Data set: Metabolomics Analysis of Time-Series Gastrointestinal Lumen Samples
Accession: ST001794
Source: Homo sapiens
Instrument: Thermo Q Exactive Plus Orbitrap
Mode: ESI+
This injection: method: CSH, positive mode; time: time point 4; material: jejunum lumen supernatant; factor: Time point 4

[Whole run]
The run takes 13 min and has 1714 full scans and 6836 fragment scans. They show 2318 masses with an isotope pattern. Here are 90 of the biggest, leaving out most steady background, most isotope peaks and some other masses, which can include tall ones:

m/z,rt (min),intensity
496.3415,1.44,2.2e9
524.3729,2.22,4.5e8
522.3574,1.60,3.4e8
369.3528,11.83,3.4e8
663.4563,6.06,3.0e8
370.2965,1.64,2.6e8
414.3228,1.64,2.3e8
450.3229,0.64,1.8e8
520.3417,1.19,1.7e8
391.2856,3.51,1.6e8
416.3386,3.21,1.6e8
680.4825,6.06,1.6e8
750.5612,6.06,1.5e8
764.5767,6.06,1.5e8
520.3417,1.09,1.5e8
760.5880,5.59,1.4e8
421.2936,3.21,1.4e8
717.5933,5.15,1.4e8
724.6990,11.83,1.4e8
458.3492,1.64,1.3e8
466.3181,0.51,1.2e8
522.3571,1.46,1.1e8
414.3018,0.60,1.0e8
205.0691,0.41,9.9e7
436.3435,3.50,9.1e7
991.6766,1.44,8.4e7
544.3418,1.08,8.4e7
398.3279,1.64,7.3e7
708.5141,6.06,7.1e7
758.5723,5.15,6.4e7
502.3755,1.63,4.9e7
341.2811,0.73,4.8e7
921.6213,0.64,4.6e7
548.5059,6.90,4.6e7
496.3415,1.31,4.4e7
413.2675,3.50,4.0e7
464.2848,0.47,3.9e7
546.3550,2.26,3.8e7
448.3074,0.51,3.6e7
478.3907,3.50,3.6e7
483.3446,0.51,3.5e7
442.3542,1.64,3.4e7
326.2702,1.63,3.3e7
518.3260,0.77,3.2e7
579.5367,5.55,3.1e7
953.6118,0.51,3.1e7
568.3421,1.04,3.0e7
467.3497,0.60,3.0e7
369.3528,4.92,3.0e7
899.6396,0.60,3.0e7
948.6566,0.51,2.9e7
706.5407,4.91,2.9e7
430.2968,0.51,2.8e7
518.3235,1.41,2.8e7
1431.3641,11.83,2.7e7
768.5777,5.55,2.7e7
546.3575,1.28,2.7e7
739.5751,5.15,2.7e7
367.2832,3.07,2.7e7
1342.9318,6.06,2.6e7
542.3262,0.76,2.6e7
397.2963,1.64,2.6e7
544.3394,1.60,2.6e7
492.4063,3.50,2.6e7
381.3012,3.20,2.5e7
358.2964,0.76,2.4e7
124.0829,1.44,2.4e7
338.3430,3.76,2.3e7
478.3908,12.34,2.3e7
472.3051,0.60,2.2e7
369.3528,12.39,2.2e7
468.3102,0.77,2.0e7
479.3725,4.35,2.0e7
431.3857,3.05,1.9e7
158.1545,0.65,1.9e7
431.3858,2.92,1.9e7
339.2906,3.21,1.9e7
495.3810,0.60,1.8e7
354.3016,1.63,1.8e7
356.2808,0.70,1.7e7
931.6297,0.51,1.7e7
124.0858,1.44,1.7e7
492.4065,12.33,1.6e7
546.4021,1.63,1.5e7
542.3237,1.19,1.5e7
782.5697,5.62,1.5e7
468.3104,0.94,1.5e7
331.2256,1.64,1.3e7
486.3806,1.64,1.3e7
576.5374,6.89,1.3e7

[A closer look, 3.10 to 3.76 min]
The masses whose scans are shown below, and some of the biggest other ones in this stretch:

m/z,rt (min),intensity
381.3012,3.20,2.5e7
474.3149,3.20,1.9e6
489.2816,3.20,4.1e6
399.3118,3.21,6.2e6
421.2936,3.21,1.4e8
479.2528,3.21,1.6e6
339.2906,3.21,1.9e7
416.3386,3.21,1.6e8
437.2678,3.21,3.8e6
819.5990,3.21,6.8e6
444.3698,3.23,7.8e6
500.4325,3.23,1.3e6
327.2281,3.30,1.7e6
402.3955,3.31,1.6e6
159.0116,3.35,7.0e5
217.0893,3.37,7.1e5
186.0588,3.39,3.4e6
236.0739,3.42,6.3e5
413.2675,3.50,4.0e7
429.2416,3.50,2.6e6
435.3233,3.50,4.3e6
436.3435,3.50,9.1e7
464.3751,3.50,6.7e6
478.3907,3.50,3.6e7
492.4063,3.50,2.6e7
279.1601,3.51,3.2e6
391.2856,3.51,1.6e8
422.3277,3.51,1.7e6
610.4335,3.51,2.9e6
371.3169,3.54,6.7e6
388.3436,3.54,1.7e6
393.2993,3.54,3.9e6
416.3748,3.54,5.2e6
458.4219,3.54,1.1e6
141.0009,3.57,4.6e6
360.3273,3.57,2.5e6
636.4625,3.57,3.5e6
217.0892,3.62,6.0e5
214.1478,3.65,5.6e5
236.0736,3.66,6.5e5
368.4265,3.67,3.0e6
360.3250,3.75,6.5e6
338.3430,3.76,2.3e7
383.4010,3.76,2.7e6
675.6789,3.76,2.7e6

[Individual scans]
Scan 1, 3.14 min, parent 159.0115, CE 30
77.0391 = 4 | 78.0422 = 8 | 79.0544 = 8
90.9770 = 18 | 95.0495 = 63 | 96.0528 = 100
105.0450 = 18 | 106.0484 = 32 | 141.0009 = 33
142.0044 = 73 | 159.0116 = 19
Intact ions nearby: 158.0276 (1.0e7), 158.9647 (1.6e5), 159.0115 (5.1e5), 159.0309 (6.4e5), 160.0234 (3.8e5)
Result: Ion formula C6H7O3S+; adduct and structure open. Much of the strong signal is not assigned to this ion. The spectrum may be mixed.

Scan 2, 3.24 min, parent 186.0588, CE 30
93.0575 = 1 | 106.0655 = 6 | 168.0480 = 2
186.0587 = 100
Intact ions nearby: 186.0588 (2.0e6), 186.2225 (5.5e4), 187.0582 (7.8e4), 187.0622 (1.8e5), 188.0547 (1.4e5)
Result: Ion formula probably C8H12NO2S+. The call may need more than this one scan.
Peak formulas, by exact mass: 93.0575: C6H7N+•; 106.0655: C7H8N+ (CH4O2S lost); 168.0480: C8H10NOS+ (H2O lost); 186.0587: C8H12NO2S+ precursor

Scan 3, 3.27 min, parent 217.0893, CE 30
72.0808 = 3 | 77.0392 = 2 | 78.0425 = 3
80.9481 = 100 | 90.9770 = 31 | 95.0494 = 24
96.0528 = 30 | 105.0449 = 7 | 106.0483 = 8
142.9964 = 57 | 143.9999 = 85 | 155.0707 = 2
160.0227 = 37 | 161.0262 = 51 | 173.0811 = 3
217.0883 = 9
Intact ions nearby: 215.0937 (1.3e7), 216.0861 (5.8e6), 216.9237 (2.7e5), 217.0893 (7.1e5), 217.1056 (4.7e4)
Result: Mass differences fit C4H8 to 161.0262. Low-mass fragments fit 95.0494 C6H7O+.

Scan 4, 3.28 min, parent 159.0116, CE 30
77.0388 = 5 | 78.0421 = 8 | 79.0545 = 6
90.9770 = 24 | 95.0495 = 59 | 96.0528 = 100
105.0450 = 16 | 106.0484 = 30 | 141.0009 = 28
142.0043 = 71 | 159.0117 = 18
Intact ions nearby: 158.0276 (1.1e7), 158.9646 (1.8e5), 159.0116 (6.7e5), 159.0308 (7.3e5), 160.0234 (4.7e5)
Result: Ion formula C6H7O3S+; adduct and structure open. Much of the strong signal is not assigned to this ion. The spectrum may be mixed.

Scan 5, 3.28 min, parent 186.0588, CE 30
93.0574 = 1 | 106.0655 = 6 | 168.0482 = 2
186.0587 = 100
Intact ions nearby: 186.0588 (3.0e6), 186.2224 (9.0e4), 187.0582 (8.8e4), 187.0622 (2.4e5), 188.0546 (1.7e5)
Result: Ion formula probably C8H12NO2S+. The call may need more than this one scan.
Peak formulas, by exact mass: 93.0574: C6H7N+•; 106.0655: C7H8N+ (CH4O2S lost); 168.0482: C8H10NOS+ (H2O lost); 186.0587: C8H12NO2S+ precursor

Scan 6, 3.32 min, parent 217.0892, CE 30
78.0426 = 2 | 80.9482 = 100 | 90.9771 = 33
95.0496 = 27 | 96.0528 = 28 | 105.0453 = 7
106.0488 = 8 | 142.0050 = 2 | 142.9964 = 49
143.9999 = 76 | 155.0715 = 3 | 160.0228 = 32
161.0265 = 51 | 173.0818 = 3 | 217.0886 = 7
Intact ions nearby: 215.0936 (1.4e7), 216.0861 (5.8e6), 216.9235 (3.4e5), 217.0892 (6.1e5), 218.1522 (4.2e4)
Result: Mass differences fit C4H8 to 161.0265. Low-mass fragments fit 95.0496 C6H7O+.

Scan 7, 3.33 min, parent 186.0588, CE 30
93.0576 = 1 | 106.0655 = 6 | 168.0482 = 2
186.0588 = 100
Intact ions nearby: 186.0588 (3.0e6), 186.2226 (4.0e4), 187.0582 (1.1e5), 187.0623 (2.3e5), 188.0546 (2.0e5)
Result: Ion formula probably C8H12NO2S+. The call may need more than this one scan.
Peak formulas, by exact mass: 93.0576: C6H7N+•; 106.0655: C7H8N+ (CH4O2S lost); 168.0482: C8H10NOS+ (H2O lost); 186.0588: C8H12NO2S+ precursor

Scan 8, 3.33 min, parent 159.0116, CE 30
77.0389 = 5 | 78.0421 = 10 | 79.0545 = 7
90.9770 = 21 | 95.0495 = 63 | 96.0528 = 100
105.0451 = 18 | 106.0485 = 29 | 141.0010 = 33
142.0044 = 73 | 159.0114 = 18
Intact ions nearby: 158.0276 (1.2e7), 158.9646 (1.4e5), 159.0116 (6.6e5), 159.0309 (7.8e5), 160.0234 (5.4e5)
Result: Ion formula C6H7O3S+; adduct and structure open. Much of the strong signal is not assigned to this ion. The spectrum may be mixed.

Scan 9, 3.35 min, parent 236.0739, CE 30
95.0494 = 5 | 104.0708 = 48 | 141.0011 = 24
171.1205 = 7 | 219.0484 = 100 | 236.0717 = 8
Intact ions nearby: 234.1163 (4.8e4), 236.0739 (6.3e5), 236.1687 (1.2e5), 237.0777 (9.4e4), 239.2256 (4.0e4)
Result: Mass differences fit NH3 to 219.0484. Low-mass fragments fit 104.0708 C4H10NO2+.

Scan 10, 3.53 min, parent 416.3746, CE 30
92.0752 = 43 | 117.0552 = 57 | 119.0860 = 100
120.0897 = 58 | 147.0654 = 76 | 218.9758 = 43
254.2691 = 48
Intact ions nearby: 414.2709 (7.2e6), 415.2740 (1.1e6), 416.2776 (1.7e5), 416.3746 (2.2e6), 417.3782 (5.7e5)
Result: Ion formula probably C24H50NO4+. A better scan would help confirm this.
Peak formulas, by exact mass: 117.0552: C5H9O3+; 119.0860: C9H11+; 147.0654: C6H11O4+

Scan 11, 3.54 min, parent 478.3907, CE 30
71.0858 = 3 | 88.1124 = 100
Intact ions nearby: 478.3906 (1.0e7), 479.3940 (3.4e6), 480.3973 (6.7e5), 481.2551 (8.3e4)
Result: Ion formula probably C29H52NO4+.
Peak formulas, by exact mass: 88.1124: C5H14N+

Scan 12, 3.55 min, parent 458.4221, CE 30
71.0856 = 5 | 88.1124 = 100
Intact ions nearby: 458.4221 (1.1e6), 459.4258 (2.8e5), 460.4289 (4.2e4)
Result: Ion formula probably C27H56NO4+.
Ranked candidates for C27H55NO4 [M+H]+: CCCCC(=O)OCC(C)(CC)COC(CCC(C)(CC)NC(CC)CC)(OC)C(C)C: 6%; none of these: 94%
Peak formulas, by exact mass: 71.0856: C5H11+; 88.1124: C5H14N+

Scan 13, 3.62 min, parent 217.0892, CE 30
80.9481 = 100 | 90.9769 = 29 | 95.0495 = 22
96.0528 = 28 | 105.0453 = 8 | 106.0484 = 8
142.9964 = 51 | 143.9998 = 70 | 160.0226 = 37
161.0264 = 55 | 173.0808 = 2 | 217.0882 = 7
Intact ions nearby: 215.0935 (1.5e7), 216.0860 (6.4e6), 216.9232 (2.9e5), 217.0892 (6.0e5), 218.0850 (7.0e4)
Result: Mass differences fit C4H8 to 161.0264. Low-mass fragments fit 95.0495 C6H7O+.

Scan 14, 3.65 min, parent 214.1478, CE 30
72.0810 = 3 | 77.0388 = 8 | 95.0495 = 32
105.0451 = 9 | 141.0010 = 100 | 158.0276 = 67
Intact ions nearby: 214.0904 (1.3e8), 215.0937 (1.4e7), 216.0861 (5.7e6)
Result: No confident match or formula. The spectrum may be mixed.

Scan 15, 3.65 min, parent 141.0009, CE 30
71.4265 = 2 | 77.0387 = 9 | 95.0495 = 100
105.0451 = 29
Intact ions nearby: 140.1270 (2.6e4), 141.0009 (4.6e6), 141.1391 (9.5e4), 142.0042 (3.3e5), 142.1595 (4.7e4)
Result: Ion formula C6H5O2S+; adduct and structure open. Much of the strong signal is not assigned to this ion.

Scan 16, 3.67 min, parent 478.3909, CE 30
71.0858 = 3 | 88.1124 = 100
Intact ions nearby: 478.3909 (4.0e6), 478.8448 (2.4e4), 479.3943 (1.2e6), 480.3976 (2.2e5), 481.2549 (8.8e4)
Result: Ion formula probably C29H52NO4+.
Peak formulas, by exact mass: 88.1124: C5H14N+

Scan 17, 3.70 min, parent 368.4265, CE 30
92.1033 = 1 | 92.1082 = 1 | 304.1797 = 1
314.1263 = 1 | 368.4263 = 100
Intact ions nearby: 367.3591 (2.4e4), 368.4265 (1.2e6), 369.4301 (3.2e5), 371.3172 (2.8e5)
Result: Ion formula probably C25H54N+.

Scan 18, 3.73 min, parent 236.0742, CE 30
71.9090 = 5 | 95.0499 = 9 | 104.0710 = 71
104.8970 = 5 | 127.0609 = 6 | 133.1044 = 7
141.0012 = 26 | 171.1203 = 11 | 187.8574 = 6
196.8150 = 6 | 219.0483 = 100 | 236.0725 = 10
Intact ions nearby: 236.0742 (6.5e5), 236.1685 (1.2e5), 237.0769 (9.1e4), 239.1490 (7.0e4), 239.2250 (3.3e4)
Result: Ion formula probably C12H14NO2S+. Another ion of the same compound would help confirm this.
Peak formulas, by exact mass: 95.0499: C6H7O+; 141.0012: C6H5O2S+ (C6H9N lost); 219.0483: C12H11O2S+ (NH3 lost); 236.0725: C12H14NO2S+ precursor

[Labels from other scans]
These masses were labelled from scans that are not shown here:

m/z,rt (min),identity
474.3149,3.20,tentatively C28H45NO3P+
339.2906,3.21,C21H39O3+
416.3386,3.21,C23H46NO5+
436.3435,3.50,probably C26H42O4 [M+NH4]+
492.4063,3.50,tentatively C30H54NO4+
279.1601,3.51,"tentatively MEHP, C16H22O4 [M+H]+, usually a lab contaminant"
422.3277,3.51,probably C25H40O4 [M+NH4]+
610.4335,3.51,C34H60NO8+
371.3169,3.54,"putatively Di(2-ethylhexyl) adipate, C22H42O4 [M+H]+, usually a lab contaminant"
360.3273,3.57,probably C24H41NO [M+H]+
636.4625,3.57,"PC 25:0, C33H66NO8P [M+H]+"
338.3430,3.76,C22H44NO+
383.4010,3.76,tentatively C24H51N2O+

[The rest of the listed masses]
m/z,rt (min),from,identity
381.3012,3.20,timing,probably [M+H-H2O]+ of the molecule that gives 416.3386 (C23H42O5)
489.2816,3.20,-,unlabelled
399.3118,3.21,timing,probably [M+H]+ of the molecule that gives 416.3386 (C23H42O5)
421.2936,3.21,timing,probably [M+Na]+ of the molecule that gives 416.3386 (C23H42O5)
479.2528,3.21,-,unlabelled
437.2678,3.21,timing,probably [M+K]+ of the molecule that gives 416.3386 (C23H42O5)
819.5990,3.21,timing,probably [2M+Na]+ of the molecule that gives 416.3386 (C23H42O5)
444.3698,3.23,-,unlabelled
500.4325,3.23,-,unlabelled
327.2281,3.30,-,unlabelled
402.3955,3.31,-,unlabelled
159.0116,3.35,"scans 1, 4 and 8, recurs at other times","probably C6H7O3S+ (the spectrum may be mixed) (perhaps background, or a peak's tail)"
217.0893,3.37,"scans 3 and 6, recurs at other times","unlabelled (perhaps background, or a peak's tail)"
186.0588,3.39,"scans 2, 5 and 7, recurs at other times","tentatively C8H12NO2S+ (perhaps background, or a peak's tail)"
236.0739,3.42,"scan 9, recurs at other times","unlabelled (perhaps background, or a peak's tail)"
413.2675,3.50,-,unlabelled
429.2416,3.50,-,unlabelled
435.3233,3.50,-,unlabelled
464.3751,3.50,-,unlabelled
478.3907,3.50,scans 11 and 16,tentatively C29H52NO4+
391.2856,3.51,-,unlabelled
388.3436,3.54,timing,"probably [M+NH4]+ of the molecule that gives 371.3169 (putatively Di(2-ethylhexyl) adipate), usually a lab contaminant"
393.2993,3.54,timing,"probably [M+Na]+ of the molecule that gives 371.3169 (putatively Di(2-ethylhexyl) adipate), usually a lab contaminant"
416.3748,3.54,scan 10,tentatively C24H50NO4+
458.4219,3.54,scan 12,tentatively C27H56NO4+
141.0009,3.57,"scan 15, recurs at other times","probably C6H5O2S+ (the spectrum may be mixed) (perhaps background, or a peak's tail)"
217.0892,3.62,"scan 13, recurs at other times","unlabelled (perhaps background, or a peak's tail)"
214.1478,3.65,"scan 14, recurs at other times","unlabelled (perhaps background, or a peak's tail)"
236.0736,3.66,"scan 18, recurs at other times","tentatively C12H14NO2S+ (perhaps background, or a peak's tail)"
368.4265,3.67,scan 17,tentatively C25H54N+
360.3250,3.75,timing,probably [M+Na]+ of the molecule that gives 338.3430 (C22H43NO)
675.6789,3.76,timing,probably [2M+H]+ of the molecule that gives 338.3430 (C22H43NO)

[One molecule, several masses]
- At 3.21 min, 6 masses probably come from one molecule, C23H42O5: 416.3386 [M+NH4]+, 399.3118 [M+H]+, 421.2936 [M+Na]+, 437.2678 [M+K]+, 381.3012 [M+H-H2O]+ and 819.5990 [2M+Na]+.
- At 3.54 min, 3 masses probably come from one molecule, putatively Di(2-ethylhexyl) adipate (C22H42O4), usually a lab contaminant: 371.3169 [M+H]+, 393.2993 [M+Na]+ and 388.3436 [M+NH4]+.
- At 3.76 min, 3 masses probably come from one molecule, C22H43NO: 338.3430 [M+H]+, 360.3250 [M+Na]+ and 675.6789 [2M+H]+.